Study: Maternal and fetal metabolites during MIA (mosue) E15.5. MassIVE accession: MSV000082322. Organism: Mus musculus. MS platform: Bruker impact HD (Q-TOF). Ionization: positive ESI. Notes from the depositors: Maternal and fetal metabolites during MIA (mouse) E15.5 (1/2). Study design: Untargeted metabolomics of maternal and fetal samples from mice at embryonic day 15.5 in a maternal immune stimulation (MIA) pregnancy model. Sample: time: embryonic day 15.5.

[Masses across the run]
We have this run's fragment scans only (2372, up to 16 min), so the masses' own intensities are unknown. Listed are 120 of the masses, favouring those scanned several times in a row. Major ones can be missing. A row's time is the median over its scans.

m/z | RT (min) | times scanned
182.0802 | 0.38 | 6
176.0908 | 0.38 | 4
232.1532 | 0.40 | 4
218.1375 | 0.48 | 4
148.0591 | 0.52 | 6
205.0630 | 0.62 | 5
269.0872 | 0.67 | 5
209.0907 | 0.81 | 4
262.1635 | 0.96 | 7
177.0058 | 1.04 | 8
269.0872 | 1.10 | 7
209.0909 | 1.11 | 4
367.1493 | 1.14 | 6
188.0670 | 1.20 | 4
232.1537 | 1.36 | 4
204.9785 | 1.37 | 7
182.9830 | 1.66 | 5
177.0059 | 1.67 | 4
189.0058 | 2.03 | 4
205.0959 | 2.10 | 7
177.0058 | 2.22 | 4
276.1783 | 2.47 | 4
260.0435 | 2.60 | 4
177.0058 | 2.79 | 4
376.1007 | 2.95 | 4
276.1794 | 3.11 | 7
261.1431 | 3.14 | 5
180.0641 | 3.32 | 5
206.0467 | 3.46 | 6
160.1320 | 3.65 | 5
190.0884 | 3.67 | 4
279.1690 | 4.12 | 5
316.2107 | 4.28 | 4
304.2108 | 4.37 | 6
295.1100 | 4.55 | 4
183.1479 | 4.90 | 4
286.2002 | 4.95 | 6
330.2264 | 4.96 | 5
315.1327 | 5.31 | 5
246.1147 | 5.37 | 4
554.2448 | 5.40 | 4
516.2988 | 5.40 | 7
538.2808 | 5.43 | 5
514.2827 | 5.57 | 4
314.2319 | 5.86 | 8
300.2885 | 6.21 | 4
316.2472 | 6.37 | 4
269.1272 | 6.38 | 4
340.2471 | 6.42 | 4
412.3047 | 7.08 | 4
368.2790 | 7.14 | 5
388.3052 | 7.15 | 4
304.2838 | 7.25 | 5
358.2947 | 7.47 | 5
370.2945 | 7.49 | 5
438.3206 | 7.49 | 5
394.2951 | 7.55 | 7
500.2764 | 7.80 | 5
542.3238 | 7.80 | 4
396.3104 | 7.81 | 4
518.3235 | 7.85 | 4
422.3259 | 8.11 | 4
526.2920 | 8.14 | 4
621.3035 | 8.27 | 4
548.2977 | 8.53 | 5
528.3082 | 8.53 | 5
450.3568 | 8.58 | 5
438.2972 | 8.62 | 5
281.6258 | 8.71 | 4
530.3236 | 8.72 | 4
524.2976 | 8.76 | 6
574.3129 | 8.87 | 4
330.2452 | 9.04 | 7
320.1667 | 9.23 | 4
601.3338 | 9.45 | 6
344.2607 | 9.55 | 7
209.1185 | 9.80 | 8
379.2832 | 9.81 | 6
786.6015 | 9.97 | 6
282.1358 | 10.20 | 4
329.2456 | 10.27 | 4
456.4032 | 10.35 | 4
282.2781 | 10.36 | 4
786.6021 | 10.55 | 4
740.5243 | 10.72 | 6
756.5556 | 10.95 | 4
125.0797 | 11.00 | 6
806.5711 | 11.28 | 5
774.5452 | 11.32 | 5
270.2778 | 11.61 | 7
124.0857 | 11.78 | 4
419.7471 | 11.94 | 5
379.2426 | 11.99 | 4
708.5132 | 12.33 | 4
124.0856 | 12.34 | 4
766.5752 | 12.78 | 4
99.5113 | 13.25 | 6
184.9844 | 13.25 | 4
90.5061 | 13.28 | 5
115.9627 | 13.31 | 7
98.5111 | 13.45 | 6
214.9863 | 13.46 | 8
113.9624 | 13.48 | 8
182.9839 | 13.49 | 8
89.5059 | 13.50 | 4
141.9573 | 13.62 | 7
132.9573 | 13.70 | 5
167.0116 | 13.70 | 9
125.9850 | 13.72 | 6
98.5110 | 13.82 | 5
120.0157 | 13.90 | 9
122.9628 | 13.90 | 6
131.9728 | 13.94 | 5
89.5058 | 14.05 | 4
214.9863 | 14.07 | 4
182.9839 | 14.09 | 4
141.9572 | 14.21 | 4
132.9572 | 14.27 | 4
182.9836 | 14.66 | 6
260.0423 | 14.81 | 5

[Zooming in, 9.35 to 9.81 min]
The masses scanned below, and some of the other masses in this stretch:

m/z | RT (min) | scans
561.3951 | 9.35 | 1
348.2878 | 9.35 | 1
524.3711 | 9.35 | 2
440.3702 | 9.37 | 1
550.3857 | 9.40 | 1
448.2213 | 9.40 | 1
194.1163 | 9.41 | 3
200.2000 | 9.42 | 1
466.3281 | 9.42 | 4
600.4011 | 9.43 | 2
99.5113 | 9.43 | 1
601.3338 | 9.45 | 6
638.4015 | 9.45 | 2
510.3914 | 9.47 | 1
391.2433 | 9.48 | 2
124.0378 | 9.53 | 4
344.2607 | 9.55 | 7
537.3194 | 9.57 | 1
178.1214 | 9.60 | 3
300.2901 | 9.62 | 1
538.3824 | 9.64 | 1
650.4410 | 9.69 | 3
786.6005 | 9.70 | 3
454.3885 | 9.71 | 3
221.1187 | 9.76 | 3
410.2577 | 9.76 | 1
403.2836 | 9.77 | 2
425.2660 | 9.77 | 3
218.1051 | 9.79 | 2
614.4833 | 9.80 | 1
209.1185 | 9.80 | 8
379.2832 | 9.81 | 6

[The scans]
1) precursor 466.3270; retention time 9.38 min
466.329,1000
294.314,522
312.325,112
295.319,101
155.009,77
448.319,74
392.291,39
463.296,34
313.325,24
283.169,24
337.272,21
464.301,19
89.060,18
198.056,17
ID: Ion C23H49NO6P+, likely [M+H]+ of C23H48NO6P; structure open. Estimated probability 0.94.
Peak formulas, by exact mass: 155.009: C3H8O5P+; 294.314: C20H40N+; 312.325: C20H42NO+; 337.272: C21H37O3+; 392.291: C20H43NO4P+ (C3H6O2 lost); 466.329: C23H49NO6P+ (precursor)
Structure candidates for C23H48NO6P [M+H]+, most likely first: 0.09 CCCCCCCCC=CCCCCCCCCNCCOP(=O)(O)OCC(O)CO (in silico); 0.91 not listed

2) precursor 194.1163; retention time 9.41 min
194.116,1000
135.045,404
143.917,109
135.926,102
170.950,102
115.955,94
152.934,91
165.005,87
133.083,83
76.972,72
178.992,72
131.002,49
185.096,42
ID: Ion formula probably C11H16NO2+. This scan alone may not settle the call.

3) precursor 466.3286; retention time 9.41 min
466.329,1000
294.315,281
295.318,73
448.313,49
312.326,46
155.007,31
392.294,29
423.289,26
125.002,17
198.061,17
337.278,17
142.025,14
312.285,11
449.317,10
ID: A weak lead: LPE O-18:1, C23H48NO6P, [M+H]+. This scan alone may not settle the call. Estimated probability 0.69.
Peak formulas, by exact mass: 142.025: C2H9NO4P+; 294.315: C20H40N+; 312.326: C20H42NO+; 448.313: C23H47NO5P+ (H2O lost); 466.329: C23H49NO6P+ (precursor)

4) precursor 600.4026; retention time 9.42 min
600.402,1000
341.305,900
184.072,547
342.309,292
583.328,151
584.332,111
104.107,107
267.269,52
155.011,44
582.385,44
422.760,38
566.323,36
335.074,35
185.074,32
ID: [M+H]+ of LPC 24:4, C32H58NO7P (rule-based lipid annotation). The chain is known only by its carbons and double bonds.
Peak formulas, by exact mass: 104.107: C5H14NO+; 184.072: C5H15NO4P+; 582.385: C32H57NO6P+ (H2O lost); 600.402: C32H59NO7P+ (precursor)

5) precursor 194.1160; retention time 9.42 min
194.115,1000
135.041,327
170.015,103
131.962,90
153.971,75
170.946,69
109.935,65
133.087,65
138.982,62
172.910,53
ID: Ion formula probably C11H16NO2+.

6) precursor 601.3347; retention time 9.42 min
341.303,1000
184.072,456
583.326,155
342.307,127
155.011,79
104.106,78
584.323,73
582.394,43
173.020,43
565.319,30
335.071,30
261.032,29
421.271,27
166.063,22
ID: Small ions: 104.106 C5H14NO+. Formula candidates: C33H46N4NaO5+, score 0.08.

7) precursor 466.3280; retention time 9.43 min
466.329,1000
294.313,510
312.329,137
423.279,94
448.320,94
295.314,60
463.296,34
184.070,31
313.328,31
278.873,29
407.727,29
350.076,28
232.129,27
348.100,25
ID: Probably LPE O-18:1, C23H48NO6P, as [M+H]+. Estimated probability 0.75.
Peak formulas, by exact mass: 184.070: C5H15NO4P+; 294.313: C20H40N+; 466.329: C23H49NO6P+ (precursor)

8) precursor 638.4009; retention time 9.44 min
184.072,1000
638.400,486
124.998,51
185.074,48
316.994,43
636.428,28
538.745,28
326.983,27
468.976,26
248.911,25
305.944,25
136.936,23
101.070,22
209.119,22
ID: A weak lead: PC 23:1;O2, C31H60NO10P, [M+H]+. Estimated probability 0.80.
Peak formulas, by exact mass: 124.998: C2H6O4P+; 184.072: C5H15NO4P+; 638.400: C31H61NO10P+ (precursor)

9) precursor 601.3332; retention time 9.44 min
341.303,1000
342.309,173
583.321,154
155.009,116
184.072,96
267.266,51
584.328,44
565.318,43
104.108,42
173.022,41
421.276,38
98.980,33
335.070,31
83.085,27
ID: [M+H]+ of LPI 18:0, C27H53O12P. Estimated probability 0.92.
Peak formulas, by exact mass: 155.009: C3H8O5P+; 267.266: C18H35O+; 341.303: C21H41O3+; 583.321: C27H52O11P+ (H2O lost)

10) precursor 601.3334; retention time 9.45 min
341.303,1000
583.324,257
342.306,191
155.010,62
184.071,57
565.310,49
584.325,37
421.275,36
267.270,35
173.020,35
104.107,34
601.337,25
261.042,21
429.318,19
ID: [M+H]+ of LPI 18:0, C27H53O12P. Estimated probability 0.94.
Peak formulas, by exact mass: 155.010: C3H8O5P+; 341.303: C21H41O3+; 565.310: C27H50O10P+ (2 H2O lost); 583.324: C27H52O11P+ (H2O lost); 601.337: C27H54O12P+ (precursor)

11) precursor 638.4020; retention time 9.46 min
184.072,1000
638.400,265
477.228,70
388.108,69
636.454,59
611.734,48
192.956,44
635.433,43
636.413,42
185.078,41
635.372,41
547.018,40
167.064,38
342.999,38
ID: A weak lead: PC 23:1;O2, C31H60NO10P, [M+H]+. This scan alone may not settle the call. Estimated probability 0.79.
Peak formulas, by exact mass: 184.072: C5H15NO4P+; 638.400: C31H61NO10P+ (precursor)

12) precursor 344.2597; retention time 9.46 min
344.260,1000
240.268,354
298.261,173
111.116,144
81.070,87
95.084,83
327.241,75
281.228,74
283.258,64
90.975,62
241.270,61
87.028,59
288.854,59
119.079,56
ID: Small ions: 111.116 C8H15+, 81.070 C6H9+. Formula candidates: C22H34NO2+, score 0.27.

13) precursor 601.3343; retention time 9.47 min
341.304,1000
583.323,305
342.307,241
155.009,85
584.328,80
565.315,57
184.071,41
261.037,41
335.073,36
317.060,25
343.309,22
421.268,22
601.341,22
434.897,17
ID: [M+H]+ of LPI 18:0, C27H53O12P. Estimated probability 0.94.
Peak formulas, by exact mass: 155.009: C3H8O5P+; 341.304: C21H41O3+; 583.323: C27H52O11P+ (H2O lost)

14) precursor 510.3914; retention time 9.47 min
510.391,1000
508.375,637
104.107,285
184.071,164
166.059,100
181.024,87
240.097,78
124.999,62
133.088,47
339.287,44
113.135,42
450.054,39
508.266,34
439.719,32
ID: The ion is C26H57NO6P+.

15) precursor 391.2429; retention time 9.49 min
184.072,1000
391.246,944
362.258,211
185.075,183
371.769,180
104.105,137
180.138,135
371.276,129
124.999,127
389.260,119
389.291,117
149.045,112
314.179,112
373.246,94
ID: Small ions: 104.105 C5H14NO+.

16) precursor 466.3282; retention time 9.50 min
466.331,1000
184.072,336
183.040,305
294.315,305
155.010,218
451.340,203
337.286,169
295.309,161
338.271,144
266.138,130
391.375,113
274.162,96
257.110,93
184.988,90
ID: Neutral losses: C5H7NO3 to 337.286. Formula candidates: C23H49NO6P+, score 0.28.

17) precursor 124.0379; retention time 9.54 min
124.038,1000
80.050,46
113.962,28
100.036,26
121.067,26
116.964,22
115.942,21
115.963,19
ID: Reads as inorganic or metal-containing ion. This scan alone may not settle the call. Estimated probability 0.56.

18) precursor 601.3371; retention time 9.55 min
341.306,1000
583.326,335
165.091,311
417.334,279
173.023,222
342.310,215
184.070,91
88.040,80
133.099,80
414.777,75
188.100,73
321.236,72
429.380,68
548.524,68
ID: Ion formula probably C27H54O12P+. This scan alone may not settle the call.

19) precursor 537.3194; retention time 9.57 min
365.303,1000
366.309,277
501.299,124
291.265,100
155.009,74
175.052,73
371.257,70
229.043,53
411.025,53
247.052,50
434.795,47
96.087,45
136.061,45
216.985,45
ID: A weak lead: LPG 20:2, C26H49O9P, [M+H]+. Estimated probability 0.52.
Peak formulas, by exact mass: 155.009: C3H8O5P+; 291.265: C20H35O+; 365.303: C23H41O3+; 371.257: C24H35O3+

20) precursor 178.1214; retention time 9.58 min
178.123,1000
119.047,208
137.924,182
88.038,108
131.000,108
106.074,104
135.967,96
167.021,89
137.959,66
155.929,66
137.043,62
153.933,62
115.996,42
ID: Ion formula probably C11H16NO+. This scan alone may not settle the call.

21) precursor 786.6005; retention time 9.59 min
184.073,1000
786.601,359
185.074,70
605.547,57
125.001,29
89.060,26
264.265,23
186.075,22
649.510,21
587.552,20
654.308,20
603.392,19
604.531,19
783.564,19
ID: PC 36:2, C44H84NO8P, [M+H]+; phosphatidylcholine by its class-specific fragments. Only the total of carbons and double bonds is known.
Peak formulas, by exact mass: 184.073: C5H15NO4P+; 605.547: C39H73O4+; 786.601: C44H85NO8P+ (precursor)

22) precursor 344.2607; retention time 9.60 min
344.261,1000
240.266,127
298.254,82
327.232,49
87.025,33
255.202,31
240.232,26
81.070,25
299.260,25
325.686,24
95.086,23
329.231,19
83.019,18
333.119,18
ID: Ion formula probably C19H38NO2S+. Estimated probability 0.61.
Peak formulas, by exact mass: 81.070: C6H9+; 87.025: C4H7S+; 95.086: C7H11+; 240.232: C15H30NO+; 240.266: C16H34N+; 298.254: C18H36NS+ (CH2O2 lost); 327.232: C19H35O2S+ (NH3 lost); 344.261: C19H38NO2S+ (precursor)

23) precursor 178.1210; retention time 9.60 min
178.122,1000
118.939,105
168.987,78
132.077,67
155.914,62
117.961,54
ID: Ion formula probably C11H16NO+. This scan alone may not settle the call.

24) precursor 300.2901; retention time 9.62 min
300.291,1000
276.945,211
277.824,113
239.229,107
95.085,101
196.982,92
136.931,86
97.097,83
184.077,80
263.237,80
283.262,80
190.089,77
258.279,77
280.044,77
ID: Neutral losses: NH3 to 283.262, C2H2O to 258.279. Small ions: 95.085 C7H11+.

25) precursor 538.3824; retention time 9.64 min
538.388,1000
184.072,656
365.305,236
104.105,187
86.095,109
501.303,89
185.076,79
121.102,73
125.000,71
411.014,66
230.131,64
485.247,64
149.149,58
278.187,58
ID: Lipid: LPC 19:0 (C27H56NO7P, [M+H]+).
Peak formulas, by exact mass: 86.095: C5H12N+; 125.000: C2H6O4P+; 184.072: C5H15NO4P+; 538.388: C27H57NO7P+ (precursor)

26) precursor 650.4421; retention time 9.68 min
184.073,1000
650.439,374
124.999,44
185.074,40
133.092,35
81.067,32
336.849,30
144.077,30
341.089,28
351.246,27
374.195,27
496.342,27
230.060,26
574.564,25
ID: The ion is C33H65NO9P+. Estimated probability 1.00. Likely class: Glycerophospholipids.
Peak formulas, by exact mass: 124.999: C2H6O4P+; 184.073: C5H15NO4P+; 650.439: C33H65NO9P+ (precursor)

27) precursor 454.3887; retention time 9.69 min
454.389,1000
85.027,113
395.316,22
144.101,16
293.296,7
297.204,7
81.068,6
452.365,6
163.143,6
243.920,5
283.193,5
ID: [M+H]+ of CAR 20:1, C27H51NO4 (rule-based lipid annotation). The chain is known only by its carbons and double bonds.
Peak formulas, by exact mass: 85.027: C4H5O2+; 144.101: C7H14NO2+; 297.204: C17H29O4+; 454.389: C27H52NO4+ (precursor)

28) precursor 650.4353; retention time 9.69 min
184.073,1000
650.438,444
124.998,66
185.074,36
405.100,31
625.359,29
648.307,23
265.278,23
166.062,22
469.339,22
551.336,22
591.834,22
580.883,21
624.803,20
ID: Ion C33H65NO9P+, likely [M+H]+ of C33H64NO9P; structure open. Estimated probability 0.84. Likely class: Glycerophospholipids.
Peak formulas, by exact mass: 124.998: C2H6O4P+; 184.073: C5H15NO4P+; 650.438: C33H65NO9P+ (precursor)

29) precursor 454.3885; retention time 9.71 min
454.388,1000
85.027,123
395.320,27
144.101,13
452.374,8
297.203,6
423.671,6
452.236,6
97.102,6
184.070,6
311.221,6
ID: The ion is C27H52NO4+. Estimated probability 1.00. Likely class: Fatty Acyls.
Peak formulas, by exact mass: 85.027: C4H5O2+; 144.101: C7H14NO2+; 297.203: C17H29O4+; 311.221: C18H31O4+; 454.388: C27H52NO4+ (precursor)

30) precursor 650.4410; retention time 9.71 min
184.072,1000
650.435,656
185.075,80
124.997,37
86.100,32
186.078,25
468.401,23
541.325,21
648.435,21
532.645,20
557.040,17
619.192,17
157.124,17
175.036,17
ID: A weak lead: PC 25:1;O, C33H64NO9P, [M+H]+. This scan alone may not settle the call. Estimated probability 0.64.
Peak formulas, by exact mass: 184.072: C5H15NO4P+; 650.435: C33H65NO9P+ (precursor)

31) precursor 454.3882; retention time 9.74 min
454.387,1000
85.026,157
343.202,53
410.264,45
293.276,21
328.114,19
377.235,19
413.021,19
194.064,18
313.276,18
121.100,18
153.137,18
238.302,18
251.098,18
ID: Ion formula probably C27H52NO4+.

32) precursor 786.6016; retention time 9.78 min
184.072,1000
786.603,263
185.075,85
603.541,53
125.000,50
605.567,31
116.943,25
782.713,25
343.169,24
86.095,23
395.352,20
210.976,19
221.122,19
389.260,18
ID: Fragments are those of a phosphatidylcholine. Mass fits PC 36:2, C44H84NO8P, as [M+H]+.
Peak formulas, by exact mass: 125.000: C2H6O4P+; 184.072: C5H15NO4P+; 786.603: C44H85NO8P+ (precursor)

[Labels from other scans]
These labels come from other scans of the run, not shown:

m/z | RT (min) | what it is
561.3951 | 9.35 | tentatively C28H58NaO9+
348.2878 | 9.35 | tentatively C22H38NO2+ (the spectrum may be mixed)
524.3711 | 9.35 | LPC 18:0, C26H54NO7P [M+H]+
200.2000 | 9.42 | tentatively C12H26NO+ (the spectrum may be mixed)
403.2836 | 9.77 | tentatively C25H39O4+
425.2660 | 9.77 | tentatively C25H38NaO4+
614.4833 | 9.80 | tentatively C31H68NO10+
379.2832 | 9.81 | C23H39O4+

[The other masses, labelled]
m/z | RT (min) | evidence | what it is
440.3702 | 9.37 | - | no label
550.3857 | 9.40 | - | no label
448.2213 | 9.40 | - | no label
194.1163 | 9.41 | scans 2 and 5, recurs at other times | tentatively C11H16NO2+ (perhaps background, or a peak's tail)
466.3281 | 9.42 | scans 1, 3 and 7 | likely LPE O-18:1, C23H48NO6P [M+H]+
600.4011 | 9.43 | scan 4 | LPC 24:4, C32H58NO7P [M+H]+
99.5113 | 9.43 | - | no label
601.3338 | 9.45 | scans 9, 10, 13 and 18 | LPI 18:0, C27H53O12P [M+H]+
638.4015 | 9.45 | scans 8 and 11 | tentatively PC 23:1;O2, C31H60NO10P [M+H]+
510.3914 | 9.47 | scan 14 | probably C26H57NO6P+
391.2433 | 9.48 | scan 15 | no label
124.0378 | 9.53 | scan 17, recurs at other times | probably an inorganic or metal-containing ion (perhaps background, or a peak's tail)
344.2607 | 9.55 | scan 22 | tentatively C19H38NO2S+
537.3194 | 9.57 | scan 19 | tentatively LPG 20:2, C26H49O9P [M+H]+
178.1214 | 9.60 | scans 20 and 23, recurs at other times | tentatively C11H16NO+ (perhaps background, or a peak's tail)
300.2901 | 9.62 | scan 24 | no label
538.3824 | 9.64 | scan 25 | LPC 19:0, C27H56NO7P [M+H]+
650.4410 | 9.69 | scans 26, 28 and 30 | tentatively PC 25:1;O, C33H64NO9P [M+H]+
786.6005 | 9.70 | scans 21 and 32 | PC 36:2, C44H84NO8P [M+H]+
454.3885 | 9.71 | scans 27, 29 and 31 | CAR 20:1, C27H51NO4 [M+H]+
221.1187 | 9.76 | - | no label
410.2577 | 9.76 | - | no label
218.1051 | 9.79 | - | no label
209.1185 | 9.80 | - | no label